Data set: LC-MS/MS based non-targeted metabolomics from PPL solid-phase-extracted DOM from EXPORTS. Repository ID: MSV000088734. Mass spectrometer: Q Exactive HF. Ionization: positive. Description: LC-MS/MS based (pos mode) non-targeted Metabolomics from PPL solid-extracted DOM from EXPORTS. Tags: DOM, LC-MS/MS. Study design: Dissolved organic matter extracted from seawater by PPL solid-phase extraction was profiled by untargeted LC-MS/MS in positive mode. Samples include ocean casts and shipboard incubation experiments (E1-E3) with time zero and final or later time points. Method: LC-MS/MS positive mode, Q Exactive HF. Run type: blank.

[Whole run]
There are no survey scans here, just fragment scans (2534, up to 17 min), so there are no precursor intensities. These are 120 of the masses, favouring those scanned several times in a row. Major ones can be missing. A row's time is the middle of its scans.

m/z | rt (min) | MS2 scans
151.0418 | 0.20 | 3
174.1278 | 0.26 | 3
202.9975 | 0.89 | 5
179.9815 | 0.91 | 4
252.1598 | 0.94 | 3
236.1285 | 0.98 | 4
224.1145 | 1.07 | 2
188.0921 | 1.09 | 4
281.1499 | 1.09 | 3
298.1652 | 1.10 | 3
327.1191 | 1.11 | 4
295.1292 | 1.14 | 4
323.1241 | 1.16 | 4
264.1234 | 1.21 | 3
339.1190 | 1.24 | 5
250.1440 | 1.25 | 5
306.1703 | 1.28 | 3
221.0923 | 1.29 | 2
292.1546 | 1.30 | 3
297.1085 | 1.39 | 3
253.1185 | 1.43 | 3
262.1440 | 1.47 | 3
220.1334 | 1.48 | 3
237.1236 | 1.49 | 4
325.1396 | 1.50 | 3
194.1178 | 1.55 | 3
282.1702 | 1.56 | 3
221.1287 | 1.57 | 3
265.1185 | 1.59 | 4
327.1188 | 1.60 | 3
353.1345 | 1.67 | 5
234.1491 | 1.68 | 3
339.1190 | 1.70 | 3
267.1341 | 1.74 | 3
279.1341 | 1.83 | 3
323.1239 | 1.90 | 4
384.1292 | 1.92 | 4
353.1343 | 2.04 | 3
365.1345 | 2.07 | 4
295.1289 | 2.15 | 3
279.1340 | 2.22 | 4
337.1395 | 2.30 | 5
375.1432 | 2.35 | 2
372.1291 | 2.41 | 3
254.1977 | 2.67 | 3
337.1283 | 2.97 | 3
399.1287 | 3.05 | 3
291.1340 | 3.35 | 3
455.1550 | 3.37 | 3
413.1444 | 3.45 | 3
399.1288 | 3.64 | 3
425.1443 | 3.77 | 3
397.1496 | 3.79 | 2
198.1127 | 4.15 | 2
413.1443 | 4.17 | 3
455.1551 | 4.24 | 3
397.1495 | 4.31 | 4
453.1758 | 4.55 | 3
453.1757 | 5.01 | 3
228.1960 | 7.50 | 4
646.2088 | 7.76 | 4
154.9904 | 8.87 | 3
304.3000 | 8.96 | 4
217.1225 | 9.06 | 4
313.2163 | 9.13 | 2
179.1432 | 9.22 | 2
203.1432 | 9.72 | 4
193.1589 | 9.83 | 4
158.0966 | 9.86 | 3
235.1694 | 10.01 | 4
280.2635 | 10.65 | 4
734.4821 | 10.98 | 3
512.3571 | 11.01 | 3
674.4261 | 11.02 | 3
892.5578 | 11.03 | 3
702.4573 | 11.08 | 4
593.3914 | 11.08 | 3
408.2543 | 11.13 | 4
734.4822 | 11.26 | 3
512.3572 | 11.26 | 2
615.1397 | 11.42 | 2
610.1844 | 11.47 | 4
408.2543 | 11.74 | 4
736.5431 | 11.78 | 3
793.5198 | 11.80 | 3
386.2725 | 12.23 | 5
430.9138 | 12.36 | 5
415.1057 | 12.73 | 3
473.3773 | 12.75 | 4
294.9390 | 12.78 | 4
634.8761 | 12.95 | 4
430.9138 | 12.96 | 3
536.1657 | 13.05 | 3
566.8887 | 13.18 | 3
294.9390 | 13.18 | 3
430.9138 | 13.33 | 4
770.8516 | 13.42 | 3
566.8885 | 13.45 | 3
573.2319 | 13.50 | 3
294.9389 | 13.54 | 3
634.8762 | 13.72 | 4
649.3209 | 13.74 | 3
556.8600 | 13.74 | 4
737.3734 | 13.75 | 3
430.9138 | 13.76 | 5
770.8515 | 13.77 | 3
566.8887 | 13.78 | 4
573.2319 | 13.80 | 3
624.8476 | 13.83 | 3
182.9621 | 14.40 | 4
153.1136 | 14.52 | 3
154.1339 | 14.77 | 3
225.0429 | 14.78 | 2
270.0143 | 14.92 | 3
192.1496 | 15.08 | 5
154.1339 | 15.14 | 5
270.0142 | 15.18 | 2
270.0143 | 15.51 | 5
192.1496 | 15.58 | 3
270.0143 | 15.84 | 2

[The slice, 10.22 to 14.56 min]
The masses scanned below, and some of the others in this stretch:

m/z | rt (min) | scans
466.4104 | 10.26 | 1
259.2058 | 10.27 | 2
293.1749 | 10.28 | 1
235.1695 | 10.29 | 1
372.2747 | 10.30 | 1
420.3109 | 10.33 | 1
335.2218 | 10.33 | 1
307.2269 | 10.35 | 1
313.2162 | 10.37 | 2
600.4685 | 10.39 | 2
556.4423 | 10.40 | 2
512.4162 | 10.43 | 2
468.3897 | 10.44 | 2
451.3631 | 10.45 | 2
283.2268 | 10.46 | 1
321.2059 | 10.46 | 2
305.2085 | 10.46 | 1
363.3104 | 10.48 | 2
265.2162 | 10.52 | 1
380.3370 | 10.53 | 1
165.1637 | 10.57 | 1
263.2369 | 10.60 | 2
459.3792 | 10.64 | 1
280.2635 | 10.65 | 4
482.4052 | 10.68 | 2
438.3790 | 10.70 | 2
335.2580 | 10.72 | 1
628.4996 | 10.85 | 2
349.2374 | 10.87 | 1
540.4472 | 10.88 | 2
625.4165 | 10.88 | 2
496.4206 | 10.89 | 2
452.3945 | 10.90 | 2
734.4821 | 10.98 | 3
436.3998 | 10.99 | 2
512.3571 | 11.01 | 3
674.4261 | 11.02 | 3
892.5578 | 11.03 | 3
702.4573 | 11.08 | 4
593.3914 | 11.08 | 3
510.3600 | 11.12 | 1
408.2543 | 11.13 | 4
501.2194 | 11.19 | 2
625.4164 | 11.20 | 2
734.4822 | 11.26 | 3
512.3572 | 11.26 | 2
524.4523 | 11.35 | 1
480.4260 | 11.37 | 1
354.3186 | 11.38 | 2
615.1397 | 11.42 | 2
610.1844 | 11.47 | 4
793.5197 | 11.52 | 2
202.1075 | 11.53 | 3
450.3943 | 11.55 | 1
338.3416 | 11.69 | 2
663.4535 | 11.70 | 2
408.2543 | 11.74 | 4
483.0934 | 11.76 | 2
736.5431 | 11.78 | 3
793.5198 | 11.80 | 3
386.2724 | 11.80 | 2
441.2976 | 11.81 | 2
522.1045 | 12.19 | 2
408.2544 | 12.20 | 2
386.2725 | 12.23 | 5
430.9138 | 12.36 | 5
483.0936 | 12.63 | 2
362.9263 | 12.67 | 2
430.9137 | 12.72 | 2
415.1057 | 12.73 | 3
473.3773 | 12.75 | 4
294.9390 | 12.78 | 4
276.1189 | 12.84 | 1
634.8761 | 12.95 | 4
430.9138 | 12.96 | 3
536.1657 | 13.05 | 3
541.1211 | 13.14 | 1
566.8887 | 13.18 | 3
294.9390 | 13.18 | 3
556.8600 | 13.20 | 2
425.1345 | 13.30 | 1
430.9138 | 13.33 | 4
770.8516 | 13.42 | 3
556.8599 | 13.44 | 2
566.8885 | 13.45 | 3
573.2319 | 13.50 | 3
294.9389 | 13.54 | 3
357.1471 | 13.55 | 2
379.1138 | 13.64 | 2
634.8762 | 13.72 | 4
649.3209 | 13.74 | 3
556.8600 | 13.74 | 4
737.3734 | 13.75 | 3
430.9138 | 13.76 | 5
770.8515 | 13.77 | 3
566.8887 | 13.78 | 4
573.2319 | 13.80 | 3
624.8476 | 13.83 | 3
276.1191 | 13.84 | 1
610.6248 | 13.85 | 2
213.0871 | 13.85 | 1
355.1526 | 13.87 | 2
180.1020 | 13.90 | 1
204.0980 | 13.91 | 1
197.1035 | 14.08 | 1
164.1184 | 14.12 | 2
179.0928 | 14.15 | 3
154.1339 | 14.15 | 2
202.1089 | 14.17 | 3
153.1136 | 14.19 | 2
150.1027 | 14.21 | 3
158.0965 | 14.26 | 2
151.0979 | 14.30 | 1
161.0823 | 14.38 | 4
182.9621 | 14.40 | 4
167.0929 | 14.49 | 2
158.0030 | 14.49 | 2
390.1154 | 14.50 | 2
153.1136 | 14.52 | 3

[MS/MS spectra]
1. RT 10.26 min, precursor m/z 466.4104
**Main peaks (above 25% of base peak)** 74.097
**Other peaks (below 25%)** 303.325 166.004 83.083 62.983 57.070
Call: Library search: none. Formula: undetermined. Low-mass fragments fit 74.097 C4H12N+, 57.070 C4H9+.

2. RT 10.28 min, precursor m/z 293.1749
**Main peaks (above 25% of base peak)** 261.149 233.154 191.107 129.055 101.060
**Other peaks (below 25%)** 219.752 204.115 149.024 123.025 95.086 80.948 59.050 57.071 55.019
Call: Ion C17H25O4+, likely [M+H]+ of C17H24O4; structure open.
Peak formulas, by exact mass:
59.050: C3H7O+
101.060: C5H9O2+
129.055: C6H9O3+
191.107: C12H15O2+
233.154: C15H21O2+ (C2H4O2 lost)
261.149: C16H21O3+ (CH4O lost)
Structure candidates for C17H24O4 [M+H]+, most likely first:
COC(=O)CCCC(=O)c1cc(C(C)C)c(OC)cc1C: 11%
methyl 5-(4-ethoxy-2,3,6-trimethylphenyl)-5-oxopentanoate, CCOc1cc(C)c(C(=O)CCCC(=O)OC)c(C)c1C: 6%
not listed: 83%

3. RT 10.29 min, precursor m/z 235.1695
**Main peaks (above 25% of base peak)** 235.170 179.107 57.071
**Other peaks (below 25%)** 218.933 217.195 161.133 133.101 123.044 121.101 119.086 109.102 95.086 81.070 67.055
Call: Ion C15H23O2+, likely [M+H]+ of C15H22O2; structure open.
Peak formulas, by exact mass:
57.071: C4H9+
67.055: C5H7+
81.070: C6H9+
95.086: C7H11+
109.102: C8H13+
119.086: C9H11+
121.101: C9H13+
123.044: C7H7O2+
133.101: C10H13+
161.133: C12H17+ (C3H6O2 lost)
179.107: C11H15O2+ (C4H8 lost)
235.170: precursor
Structure candidates for C15H22O2 [M+H]+, most likely first:
3,5-Ditert-butyl-4-hydroxybenzaldehyde, CC(C)(C)c1cc(C=O)cc(C(C)(C)C)c1O: 22%
3,5-Di-tert-butylsalicylaldehyde, CC(C)(C)c1cc(C=O)c(O)c(C(C)(C)C)c1: 13%
3,5-Di-tert-butylbenzoic acid, CC(C)(C)c1cc(C(=O)O)cc(C(C)(C)C)c1: 4%
not listed: 61%

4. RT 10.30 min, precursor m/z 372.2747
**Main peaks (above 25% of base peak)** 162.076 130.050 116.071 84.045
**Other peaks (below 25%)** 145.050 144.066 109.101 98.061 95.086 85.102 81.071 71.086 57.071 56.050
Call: Ion C20H38NO5+, likely [M+H]+ of C20H37NO5; structure open.
Peak formulas, by exact mass:
56.050: C3H6N+
57.071: C4H9+
71.086: C5H11+
81.071: C6H9+
84.045: C4H6NO+
85.102: C6H13+
95.086: C7H11+
98.061: C5H8NO+
116.071: C5H10NO2+
130.050: C5H8NO3+
144.066: C6H10NO3+
145.050: C6H9O4+
162.076: C6H12NO4+

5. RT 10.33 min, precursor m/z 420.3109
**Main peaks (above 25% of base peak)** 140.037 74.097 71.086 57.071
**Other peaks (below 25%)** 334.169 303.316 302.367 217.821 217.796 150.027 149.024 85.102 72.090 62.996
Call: Ion formula probably C25H42NO4+. The call may need more than this one scan.
Peak formulas, by exact mass:
57.071: C4H9+
71.086: C5H11+
74.097: C4H12N+
85.102: C6H13+
149.024: C8H5O3+

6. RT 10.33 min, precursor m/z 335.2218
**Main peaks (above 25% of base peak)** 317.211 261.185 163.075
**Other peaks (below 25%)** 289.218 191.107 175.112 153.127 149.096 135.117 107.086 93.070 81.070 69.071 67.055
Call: Ion formula C20H31O4+; adduct and structure open.
Peak formulas, by exact mass:
67.055: C5H7+
69.071: C5H9+
81.070: C6H9+
93.070: C7H9+
107.086: C8H11+
135.117: C10H15+
149.096: C10H13O+
153.127: C10H17O+
163.075: C10H11O2+
175.112: C12H15O+
191.107: C12H15O2+
261.185: C17H25O2+ (C3H6O2 lost)
289.218: C19H29O2+ (CH2O2 lost)
317.211: C20H29O3+ (H2O lost)

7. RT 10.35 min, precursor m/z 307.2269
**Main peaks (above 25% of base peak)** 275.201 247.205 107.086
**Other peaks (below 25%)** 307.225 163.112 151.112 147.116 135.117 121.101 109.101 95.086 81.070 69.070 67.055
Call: Ion C19H31O3+, likely [M+H]+ of C19H30O3; structure open.
Peak formulas, by exact mass:
67.055: C5H7+
69.070: C5H9+
81.070: C6H9+
95.086: C7H11+
107.086: C8H11+
109.101: C8H13+
121.101: C9H13+
135.117: C10H15+
147.116: C11H15+
151.112: C10H15O+
163.112: C11H15O+
307.225: precursor

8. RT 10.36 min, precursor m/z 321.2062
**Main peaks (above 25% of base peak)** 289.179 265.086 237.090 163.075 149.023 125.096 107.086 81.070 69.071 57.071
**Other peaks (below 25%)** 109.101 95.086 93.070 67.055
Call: Ion C19H29O4+, likely [M+H]+ of C19H28O4; structure open.
Peak formulas, by exact mass:
57.071: C4H9+
67.055: C5H7+
69.071: C5H9+
81.070: C6H9+
93.070: C7H9+
95.086: C7H11+
107.086: C8H11+
109.101: C8H13+
125.096: C8H13O+
149.023: C8H5O3+
163.075: C10H11O2+

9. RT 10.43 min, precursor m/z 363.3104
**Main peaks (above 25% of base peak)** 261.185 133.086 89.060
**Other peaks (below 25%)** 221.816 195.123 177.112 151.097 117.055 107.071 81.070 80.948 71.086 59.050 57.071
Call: Ion C20H43O5+, likely [M+H]+ of C20H42O5; structure open.
Peak formulas, by exact mass:
57.071: C4H9+
59.050: C3H7O+
71.086: C5H11+
107.071: C4H11O3+
117.055: C5H9O3+
151.097: C6H15O4+
195.123: C8H19O5+

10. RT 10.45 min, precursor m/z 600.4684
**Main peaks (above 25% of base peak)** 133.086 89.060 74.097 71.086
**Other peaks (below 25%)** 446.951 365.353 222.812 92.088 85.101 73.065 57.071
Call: Ion formula C30H66NO10+; adduct and structure open. Likely class: Organooxygen compounds.
Peak formulas, by exact mass:
57.071: C4H9+
71.086: C5H11+
73.065: C4H9O+
85.101: C6H13+
89.060: C4H9O2+
133.086: C6H13O3+

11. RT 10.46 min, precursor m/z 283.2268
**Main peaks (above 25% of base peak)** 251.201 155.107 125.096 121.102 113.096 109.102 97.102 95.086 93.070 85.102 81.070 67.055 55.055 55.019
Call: A weak lead: FA 16:2;O methyl ester, C17H30O3, [M+H]+.
Peak formulas, by exact mass:
55.019: C3H3O+
55.055: C4H7+
67.055: C5H7+
81.070: C6H9+
85.102: C6H13+
93.070: C7H9+
95.086: C7H11+
97.102: C7H13+
109.102: C8H13+
113.096: C7H13O+
121.102: C9H13+
125.096: C8H13O+
155.107: C9H15O2+
251.201: C16H27O2+ (CH4O lost)

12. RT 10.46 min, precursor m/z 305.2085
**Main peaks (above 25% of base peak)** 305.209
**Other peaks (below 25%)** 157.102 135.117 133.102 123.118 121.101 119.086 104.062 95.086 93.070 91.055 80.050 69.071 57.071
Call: Elutes with scan 11, and together they fit one molecule, C17H30O3, as [M+H]+ there and [M+Na]+ here. So this ion is probably C17H30NaO3+.
Peak formulas, by exact mass:
57.071: C4H9+
69.071: C5H9+
91.055: C7H7+
93.070: C7H9+
95.086: C7H11+
104.062: C8H8+•
119.086: C9H11+
121.101: C9H13+
123.118: C9H15+
133.102: C10H13+
135.117: C10H15+
157.102: C12H13+
305.209: precursor

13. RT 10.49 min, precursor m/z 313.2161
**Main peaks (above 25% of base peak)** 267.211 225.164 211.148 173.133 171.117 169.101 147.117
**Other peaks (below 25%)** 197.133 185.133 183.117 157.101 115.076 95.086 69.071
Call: Ion formula C21H29O2+; adduct and structure open. Likely class: Prenol lipids.
Peak formulas, by exact mass:
69.071: C5H9+
95.086: C7H11+
115.076: C6H11O2+
147.117: C11H15+
157.101: C12H13+
169.101: C13H13+
171.117: C13H15+
173.133: C13H17+
183.117: C14H15+
185.133: C14H17+
197.133: C15H17+
211.148: C16H19+
225.164: C17H21+ (C4H8O2 lost)
267.211: C20H27+ (CH2O2 lost)

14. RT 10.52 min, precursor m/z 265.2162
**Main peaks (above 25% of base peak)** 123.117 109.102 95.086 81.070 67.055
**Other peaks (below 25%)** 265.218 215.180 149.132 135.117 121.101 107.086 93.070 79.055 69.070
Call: Appears at about the same time as scan 11, and together they fit one molecule, C17H30O3, as [M+H]+ there and [M+H-H2O]+ here. So this ion is probably C17H29O2+.
Peak formulas, by exact mass:
67.055: C5H7+
69.070: C5H9+
79.055: C6H7+
81.070: C6H9+
93.070: C7H9+
95.086: C7H11+
107.086: C8H11+
109.102: C8H13+
121.101: C9H13+
123.117: C9H15+
135.117: C10H15+
149.132: C11H17+
215.180: C16H23+
265.218: precursor

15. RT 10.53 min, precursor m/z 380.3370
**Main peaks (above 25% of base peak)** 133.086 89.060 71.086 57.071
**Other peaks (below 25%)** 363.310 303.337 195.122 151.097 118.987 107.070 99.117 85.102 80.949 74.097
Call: Comes out with scan 9, and the two masses fit one molecule, C20H42O5, as [M+H]+ there and [M+NH4]+ here. So this ion is probably C20H46NO5+.
Peak formulas, by exact mass:
57.071: C4H9+
71.086: C5H11+
85.102: C6H13+
99.117: C7H15+
107.070: C4H11O3+
151.097: C6H15O4+
195.122: C8H19O5+

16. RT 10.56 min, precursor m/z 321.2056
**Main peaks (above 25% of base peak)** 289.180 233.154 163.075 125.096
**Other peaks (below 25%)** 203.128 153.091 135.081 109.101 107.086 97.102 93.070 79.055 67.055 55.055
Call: Ion C19H29O4+, likely [M+H]+ of C19H28O4; structure open.
Peak formulas, by exact mass:
55.055: C4H7+
67.055: C5H7+
79.055: C6H7+
93.070: C7H9+
97.102: C7H13+
107.086: C8H11+
109.101: C8H13+
125.096: C8H13O+
135.081: C9H11O+
153.091: C9H13O2+
163.075: C10H11O2+
203.128: C10H19O4+
233.154: C15H21O2+ (C4H8O2 lost)
289.180: C18H25O3+ (CH4O lost)

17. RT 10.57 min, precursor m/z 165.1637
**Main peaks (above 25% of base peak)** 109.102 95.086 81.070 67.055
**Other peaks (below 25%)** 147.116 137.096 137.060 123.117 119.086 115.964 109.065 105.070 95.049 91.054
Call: Ion formula C12H21+; adduct and structure open.
Peak formulas, by exact mass:
67.055: C5H7+ (C7H14 lost)
81.070: C6H9+ (C6H12 lost)
95.086: C7H11+ (C5H10 lost)
109.102: C8H13+ (C4H8 lost)
123.117: C9H15+ (C3H6 lost)

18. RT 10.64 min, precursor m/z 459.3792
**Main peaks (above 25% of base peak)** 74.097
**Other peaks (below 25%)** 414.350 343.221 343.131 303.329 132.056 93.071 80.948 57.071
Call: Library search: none. Ranked ion formulas (unconfirmed): C25H51N2O5+, score 0.50. Assuming C25H51N2O5+: fragments: 93.071 C7H9+, 74.097 C4H12N+, 57.071 C4H9+.

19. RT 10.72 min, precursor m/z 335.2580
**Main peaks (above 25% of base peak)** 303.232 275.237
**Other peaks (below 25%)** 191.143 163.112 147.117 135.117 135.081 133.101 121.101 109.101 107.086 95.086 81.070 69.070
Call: Ion C21H35O3+, likely [M+H]+ of C21H34O3; structure open.

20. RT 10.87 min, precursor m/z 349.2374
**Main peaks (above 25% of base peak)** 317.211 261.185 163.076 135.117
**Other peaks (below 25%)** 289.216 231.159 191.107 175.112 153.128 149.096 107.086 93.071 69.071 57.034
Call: Ion C21H33O4+, likely [M+H]+ of C21H32O4; structure open.
Peak formulas, by exact mass:
57.034: C3H5O+
69.071: C5H9+
93.071: C7H9+
107.086: C8H11+
135.117: C10H15+
149.096: C10H13O+
153.128: C10H17O+
163.076: C10H11O2+
175.112: C12H15O+
191.107: C12H15O2+
231.159: C12H23O4+
261.185: C17H25O2+ (C4H8O2 lost)
317.211: C20H29O3+ (CH4O lost)

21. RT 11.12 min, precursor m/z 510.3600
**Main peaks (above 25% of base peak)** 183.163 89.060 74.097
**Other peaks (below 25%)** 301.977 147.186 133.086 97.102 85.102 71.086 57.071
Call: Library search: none. Formula: undetermined. Low-mass fragments fit 133.086 C6H13O3+, 89.060 C4H9O2+, 85.102 C6H13+, 74.097 C4H12N+, 71.086 C5H11+. Often a marker: 89.060 (polyethylene glycol unit); isomers are possible.

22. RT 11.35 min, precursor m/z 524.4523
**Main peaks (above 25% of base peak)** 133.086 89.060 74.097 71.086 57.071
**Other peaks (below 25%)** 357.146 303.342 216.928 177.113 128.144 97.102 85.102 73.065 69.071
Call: Ion formula C28H62NO7+; adduct and structure open.
Peak formulas, by exact mass:
57.071: C4H9+
69.071: C5H9+
71.086: C5H11+
73.065: C4H9O+
85.102: C6H13+
97.102: C7H13+

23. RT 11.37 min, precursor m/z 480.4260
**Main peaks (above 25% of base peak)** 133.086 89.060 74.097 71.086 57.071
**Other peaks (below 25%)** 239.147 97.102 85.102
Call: Ion formula C26H58NO6+; adduct and structure open.
Peak formulas, by exact mass:
57.071: C4H9+
71.086: C5H11+
85.102: C6H13+
97.102: C7H13+

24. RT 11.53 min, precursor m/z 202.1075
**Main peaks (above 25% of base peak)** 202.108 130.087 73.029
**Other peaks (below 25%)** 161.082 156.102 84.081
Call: Ion formula C9H16NO4+; adduct and structure open.
Peak formulas, by exact mass:
73.029: C3H5O2+
130.087: C6H12NO2+ (C3H4O2 lost)
161.082: C7H13O4+ (C2H3N lost)
202.108: precursor

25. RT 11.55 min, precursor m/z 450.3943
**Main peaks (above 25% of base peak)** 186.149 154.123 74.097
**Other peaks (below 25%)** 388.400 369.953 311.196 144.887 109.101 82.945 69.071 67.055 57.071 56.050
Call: Ion formula C28H52NO3+; adduct and structure open.
Peak formulas, by exact mass:
56.050: C3H6N+
57.071: C4H9+
67.055: C5H7+
69.071: C5H9+
74.097: C4H12N+
109.101: C8H13+
154.123: C9H16NO+
186.149: C10H20NO2+

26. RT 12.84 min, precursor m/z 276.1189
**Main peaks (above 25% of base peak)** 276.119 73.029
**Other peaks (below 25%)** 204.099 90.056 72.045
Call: Ion formula C10H18N3O6+; adduct and structure open.
Peak formulas, by exact mass:
72.045: C3H6NO+
73.029: C3H5O2+
90.056: C3H8NO2+
204.099: C7H14N3O4+ (C3H4O2 lost)
276.119: precursor

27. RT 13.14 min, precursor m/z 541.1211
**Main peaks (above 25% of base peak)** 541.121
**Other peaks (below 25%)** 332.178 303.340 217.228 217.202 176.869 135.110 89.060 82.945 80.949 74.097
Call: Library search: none. Formula: undetermined. Low-mass fragments fit 89.060 C4H9O2+, 74.097 C4H12N+. Often a marker: 89.060 (polyethylene glycol unit); isomers are possible.

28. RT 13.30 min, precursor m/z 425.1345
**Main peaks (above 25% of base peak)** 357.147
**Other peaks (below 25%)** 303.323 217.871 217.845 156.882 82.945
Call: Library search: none. Ranked ion formulas (unconfirmed): C22H21N2O7+, score 0.17.

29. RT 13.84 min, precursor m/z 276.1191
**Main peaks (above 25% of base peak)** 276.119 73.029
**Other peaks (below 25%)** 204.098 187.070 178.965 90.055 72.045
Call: Ion formula C10H18N3O6+; adduct and structure open.
Peak formulas, by exact mass:
72.045: C3H6NO+
73.029: C3H5O2+
90.055: C3H8NO2+
204.098: C7H14N3O4+ (C3H4O2 lost)
276.119: precursor

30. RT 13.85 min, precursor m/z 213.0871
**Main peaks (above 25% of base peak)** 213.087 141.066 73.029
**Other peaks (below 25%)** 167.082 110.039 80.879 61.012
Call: Ion C9H13N2O4+, likely [M+H]+ of C9H12N2O4; structure open.
Peak formulas, by exact mass:
73.029: C3H5O2+
141.066: C6H9N2O2+ (C3H4O2 lost)
213.087: precursor

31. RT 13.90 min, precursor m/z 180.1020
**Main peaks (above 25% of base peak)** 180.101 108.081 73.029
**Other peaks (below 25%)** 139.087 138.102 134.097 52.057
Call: Ion formula C10H14NO2+; adduct and structure open.
Peak formulas, by exact mass:
73.029: C3H5O2+
108.081: C7H10N+ (C3H4O2 lost)
134.097: C9H12N+ (CH2O2 lost)
180.101: precursor
Structure candidates for C10H13NO2 [M+H]+, most likely first:
3-hydroxy-N-(4-methylphenyl)propanamide, Cc1ccc(NC(=O)CCO)cc1: 7%
5-(3-hydroxypropionyl)-2,3-dihydro-1H-pyrrolizine, O=C(CCO)c1ccc2n1CCC2: 3%
not listed: 90%

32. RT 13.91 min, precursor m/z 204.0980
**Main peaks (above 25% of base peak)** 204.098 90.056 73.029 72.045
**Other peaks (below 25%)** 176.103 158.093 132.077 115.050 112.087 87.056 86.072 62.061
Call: Ion formula probably C7H14N3O4+.
Peak formulas, by exact mass:
72.045: C3H6NO+
73.029: C3H5O2+
86.072: C3H8N3+
90.056: C3H8NO2+
112.087: C5H10N3+ (C2H4O4 lost)
132.077: C4H10N3O2+ (C3H4O2 lost)
158.093: C6H12N3O2+ (CH2O2 lost)
204.098: precursor

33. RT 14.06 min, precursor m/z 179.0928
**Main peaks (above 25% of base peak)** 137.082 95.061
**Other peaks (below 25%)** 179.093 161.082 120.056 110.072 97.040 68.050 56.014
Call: Ion formula C8H11N4O+; adduct and structure open.
Peak formulas, by exact mass:
68.050: C4H6N+
95.061: C5H7N2+ (C3H4N2O lost)
97.040: C4H5N2O+ (C4H6N2 lost)
120.056: C6H6N3+ (C2H5NO lost)
137.082: C6H9N4+ (C2H2O lost)
179.093: precursor

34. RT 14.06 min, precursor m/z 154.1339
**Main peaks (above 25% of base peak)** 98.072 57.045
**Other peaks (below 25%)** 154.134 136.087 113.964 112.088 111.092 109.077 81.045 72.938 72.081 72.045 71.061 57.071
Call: Ion C8H16N3+, likely [M+H]+ of C8H15N3; structure open.
Peak formulas, by exact mass:
57.045: C2H5N2+ (C6H11N lost)
57.071: C4H9+ (C4H7N3 lost)
72.081: C4H10N+ (C4H6N2 lost)
81.045: C4H5N2+ (C4H11N lost)
98.072: C4H8N3+ (C4H8 lost)
111.092: C6H11N2+ (C2H5N lost)
112.088: C5H10N3+ (C3H6 lost)
154.134: precursor

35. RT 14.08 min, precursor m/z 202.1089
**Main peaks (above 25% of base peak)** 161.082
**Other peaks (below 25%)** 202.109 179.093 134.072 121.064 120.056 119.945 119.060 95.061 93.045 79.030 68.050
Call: Ion formula C10H12N5+; adduct and structure open.
Peak formulas, by exact mass:
93.045: C5H5N2+
120.056: C6H6N3+ (C4H6N2 lost)
161.082: C8H9N4+ (C2H3N lost)
202.109: precursor

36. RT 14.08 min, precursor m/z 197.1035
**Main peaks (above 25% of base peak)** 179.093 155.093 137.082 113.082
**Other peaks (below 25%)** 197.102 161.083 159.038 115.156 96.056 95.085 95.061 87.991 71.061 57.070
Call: Ion C8H13N4O2+, likely [M+H]+ of C8H12N4O2; structure open.
Peak formulas, by exact mass:
57.070: C4H9+
71.061: C3H7N2+
95.061: C5H7N2+
96.056: C4H6N3+
113.082: C4H9N4+ (C4H4O2 lost)
137.082: C6H9N4+ (C2H4O2 lost)
155.093: C6H11N4O+ (C2H2O lost)
161.083: C8H9N4+ (2 H2O lost)
179.093: C8H11N4O+ (H2O lost)
197.102: precursor

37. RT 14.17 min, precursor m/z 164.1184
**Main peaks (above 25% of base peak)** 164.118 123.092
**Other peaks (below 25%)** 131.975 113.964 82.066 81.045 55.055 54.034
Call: Ion formula C9H14N3+; adduct and structure open.
Peak formulas, by exact mass:
54.034: C3H4N+
55.055: C4H7+
82.066: C5H8N+ (C4H6N2 lost)
123.092: C7H11N2+ (C2H3N lost)
164.118: precursor

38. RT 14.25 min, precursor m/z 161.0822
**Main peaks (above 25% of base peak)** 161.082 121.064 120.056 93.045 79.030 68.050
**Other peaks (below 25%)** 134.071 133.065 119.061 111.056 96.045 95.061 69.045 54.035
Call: Ion formula C8H9N4+; adduct and structure open.
Peak formulas, by exact mass:
54.035: C3H4N+
68.050: C4H6N+ (C4H3N3 lost)
69.045: C3H5N2+ (C5H4N2 lost)
79.030: C4H3N2+ (C4H6N2 lost)
93.045: C5H5N2+ (C3H4N2 lost)
95.061: C5H7N2+ (C3H2N2 lost)
119.061: C7H7N2+ (CH2N2 lost)
120.056: C6H6N3+ (C2H3N lost)
121.064: C6H7N3+•
133.065: C7H7N3+•
134.071: C7H8N3+ (HCN lost)
161.082: precursor

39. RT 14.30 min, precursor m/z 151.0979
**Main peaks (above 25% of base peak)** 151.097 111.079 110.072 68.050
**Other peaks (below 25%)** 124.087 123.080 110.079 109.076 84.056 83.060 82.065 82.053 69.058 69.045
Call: Ion formula C7H11N4+; adduct and structure open.
Peak formulas, by exact mass:
68.050: C4H6N+ (C3H5N3 lost)
69.045: C3H5N2+ (C4H6N2 lost)
82.065: C5H8N+ (C2H3N3 lost)
83.060: C4H7N2+ (C3H4N2 lost)
84.056: C3H6N3+ (C4H5N lost)
109.076: C6H9N2+ (CH2N2 lost)
110.072: C5H8N3+ (C2H3N lost)
124.087: C6H10N3+ (HCN lost)
151.097: precursor

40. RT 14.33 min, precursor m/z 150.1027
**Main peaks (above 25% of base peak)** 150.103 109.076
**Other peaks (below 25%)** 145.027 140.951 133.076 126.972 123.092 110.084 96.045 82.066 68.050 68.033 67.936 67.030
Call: Ion formula C8H12N3+; adduct and structure open.
Peak formulas, by exact mass:
67.030: C3H3N2+ (C5H9N lost)
68.050: C4H6N+ (C4H6N2 lost)
109.076: C6H9N2+ (C2H3N lost)
123.092: C7H11N2+ (HCN lost)
150.103: precursor

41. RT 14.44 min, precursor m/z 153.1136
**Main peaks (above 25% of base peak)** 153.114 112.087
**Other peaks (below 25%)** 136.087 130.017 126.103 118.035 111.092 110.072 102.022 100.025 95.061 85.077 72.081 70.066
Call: Ion formula C7H13N4+; adduct and structure open.
Peak formulas, by exact mass:
70.066: C4H8N+ (C3H5N3 lost)
72.081: C4H10N+ (C3H3N3 lost)
85.077: C4H9N2+ (C3H4N2 lost)
95.061: C5H7N2+ (C2H6N2 lost)
110.072: C5H8N3+ (C2H5N lost)
111.092: C6H11N2+ (CH2N2 lost)
112.087: C5H10N3+ (C2H3N lost)
126.103: C6H12N3+ (HCN lost)
136.087: C7H10N3+ (NH3 lost)
153.114: precursor

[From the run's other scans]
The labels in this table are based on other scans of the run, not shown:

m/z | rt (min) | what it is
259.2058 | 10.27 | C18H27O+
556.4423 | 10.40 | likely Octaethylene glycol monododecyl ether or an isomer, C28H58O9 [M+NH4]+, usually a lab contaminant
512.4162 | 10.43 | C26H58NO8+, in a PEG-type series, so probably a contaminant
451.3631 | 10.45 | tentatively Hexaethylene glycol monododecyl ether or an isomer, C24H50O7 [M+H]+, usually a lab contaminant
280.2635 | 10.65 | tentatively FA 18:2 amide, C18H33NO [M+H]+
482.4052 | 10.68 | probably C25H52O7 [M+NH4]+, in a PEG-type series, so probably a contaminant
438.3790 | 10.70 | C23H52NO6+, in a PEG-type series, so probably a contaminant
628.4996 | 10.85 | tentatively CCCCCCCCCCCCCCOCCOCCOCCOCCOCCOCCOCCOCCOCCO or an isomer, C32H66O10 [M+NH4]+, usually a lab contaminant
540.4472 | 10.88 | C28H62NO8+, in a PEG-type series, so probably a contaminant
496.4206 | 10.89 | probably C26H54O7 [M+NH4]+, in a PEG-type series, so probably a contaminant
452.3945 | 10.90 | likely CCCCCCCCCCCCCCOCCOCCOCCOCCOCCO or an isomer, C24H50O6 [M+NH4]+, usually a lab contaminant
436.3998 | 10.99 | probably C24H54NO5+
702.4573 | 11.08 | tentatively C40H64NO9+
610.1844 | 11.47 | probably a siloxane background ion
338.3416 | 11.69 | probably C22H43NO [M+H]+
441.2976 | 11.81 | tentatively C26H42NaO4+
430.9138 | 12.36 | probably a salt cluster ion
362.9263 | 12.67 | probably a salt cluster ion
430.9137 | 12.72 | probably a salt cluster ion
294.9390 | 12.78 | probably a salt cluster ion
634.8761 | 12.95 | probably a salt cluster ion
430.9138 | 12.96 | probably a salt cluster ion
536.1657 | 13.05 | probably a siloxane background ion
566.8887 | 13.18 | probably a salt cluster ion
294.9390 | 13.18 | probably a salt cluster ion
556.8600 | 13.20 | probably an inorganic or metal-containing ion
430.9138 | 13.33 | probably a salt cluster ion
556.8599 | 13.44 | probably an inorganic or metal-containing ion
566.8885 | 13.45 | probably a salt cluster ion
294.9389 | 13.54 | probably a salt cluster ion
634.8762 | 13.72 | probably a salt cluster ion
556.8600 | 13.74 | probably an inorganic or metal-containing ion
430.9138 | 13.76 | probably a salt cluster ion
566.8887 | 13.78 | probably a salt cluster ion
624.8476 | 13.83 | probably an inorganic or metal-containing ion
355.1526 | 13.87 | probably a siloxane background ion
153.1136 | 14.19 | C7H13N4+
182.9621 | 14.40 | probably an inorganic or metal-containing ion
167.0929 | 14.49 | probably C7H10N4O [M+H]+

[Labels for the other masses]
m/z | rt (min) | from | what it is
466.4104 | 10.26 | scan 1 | not assigned
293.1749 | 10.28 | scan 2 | probably C17H24O4 [M+H]+
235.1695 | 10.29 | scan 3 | probably C15H22O2 [M+H]+
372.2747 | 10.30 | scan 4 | probably C20H37NO5 [M+H]+
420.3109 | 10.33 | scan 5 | tentatively C25H42NO4+
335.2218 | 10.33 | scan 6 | C20H31O4+
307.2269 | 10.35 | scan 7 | probably C19H30O3 [M+H]+
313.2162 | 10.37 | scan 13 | C21H29O2+
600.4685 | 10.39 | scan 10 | C30H66NO10+, in a PEG-type series, so probably a contaminant
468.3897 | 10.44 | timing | probably [M+NH4]+ of the molecule that gives 451.3631 (tentatively Hexaethylene glycol monododecyl ether or an isomer), usually a lab contaminant
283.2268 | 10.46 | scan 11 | tentatively FA 16:2;O methyl ester, C17H30O3 [M+H]+
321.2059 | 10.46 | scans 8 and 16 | probably C19H28O4 [M+H]+
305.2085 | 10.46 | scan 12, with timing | probably [M+Na]+ of the molecule that gives 283.2268 (tentatively FA 16:2;O methyl ester)
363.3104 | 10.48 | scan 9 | probably C20H42O5 [M+H]+
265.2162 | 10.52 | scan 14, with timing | probably [M+H-H2O]+ of the molecule that gives 283.2268 (tentatively FA 16:2;O methyl ester)
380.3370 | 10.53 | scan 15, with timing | probably [M+NH4]+ of the molecule that gives 363.3104 (C20H42O5)
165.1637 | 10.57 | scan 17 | C12H21+
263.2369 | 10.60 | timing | probably [M+H-NH3]+ of the molecule that gives 280.2635 (tentatively FA 18:2 amide)
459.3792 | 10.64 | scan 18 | not assigned
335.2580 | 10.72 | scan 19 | probably C21H34O3 [M+H]+
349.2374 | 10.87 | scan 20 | probably C21H32O4 [M+H]+
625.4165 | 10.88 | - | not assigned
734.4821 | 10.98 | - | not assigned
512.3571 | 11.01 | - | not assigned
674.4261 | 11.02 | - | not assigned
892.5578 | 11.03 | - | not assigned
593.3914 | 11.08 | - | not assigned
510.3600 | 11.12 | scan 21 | not assigned
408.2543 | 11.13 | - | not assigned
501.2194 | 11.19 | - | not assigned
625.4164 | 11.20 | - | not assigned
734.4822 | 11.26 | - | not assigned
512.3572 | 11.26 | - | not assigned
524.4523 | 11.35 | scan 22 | C28H62NO7+
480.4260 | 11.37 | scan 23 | C26H58NO6+
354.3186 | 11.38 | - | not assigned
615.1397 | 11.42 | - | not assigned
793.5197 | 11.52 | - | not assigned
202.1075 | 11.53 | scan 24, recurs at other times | C9H16NO4+ (perhaps background, or a peak's tail)
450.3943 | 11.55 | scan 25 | C28H52NO3+
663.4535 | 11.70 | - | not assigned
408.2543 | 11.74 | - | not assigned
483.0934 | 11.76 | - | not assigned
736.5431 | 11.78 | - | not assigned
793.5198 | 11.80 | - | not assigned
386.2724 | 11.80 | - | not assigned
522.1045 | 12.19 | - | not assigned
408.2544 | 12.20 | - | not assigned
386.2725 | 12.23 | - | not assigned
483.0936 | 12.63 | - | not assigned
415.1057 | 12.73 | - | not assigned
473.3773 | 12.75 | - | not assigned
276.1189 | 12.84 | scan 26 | C10H18N3O6+
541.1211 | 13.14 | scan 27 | not assigned
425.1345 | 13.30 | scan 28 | not assigned
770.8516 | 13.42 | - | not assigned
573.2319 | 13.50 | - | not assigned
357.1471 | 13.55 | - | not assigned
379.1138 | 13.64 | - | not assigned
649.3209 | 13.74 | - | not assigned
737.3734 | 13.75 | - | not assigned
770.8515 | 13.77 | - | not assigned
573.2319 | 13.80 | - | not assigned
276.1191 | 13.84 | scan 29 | C10H18N3O6+
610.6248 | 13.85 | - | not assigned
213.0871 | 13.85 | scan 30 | probably C9H12N2O4 [M+H]+
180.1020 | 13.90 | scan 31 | C10H14NO2+
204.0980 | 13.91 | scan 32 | tentatively C7H14N3O4+
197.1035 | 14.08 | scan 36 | probably C8H12N4O2 [M+H]+
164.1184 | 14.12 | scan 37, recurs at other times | C9H14N3+ (perhaps background, or a peak's tail)
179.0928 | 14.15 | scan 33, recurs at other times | C8H11N4O+ (perhaps background, or a peak's tail)
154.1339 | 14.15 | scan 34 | probably C8H15N3 [M+H]+
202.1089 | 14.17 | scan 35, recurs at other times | C10H12N5+ (perhaps background, or a peak's tail)
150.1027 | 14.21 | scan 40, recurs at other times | C8H12N3+ (perhaps background, or a peak's tail)
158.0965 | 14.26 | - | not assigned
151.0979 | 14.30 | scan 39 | C7H11N4+
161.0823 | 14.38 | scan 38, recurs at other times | C8H9N4+ (perhaps background, or a peak's tail)
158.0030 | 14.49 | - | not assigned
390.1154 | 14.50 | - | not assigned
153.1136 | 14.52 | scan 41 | C7H13N4+

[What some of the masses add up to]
- At 10.45 min, 2 masses probably come from one molecule, tentatively Hexaethylene glycol monododecyl ether or an isomer (C24H50O7), usually a lab contaminant: 451.3631 [M+H]+ and 468.3897 [M+NH4]+.
- At 10.46 min, 3 masses probably come from one molecule, tentatively FA 16:2;O methyl ester (C17H30O3): 283.2268 [M+H]+, 305.2085 [M+Na]+ and 265.2162 [M+H-H2O]+.
- At 10.48 min, 2 masses probably come from one molecule, C20H42O5: 363.3104 [M+H]+ and 380.3370 [M+NH4]+.
- At 10.65 min, 2 masses probably come from one molecule, tentatively FA 18:2 amide (C18H33NO): 280.2635 [M+H]+ and 263.2369 [M+H-NH3]+.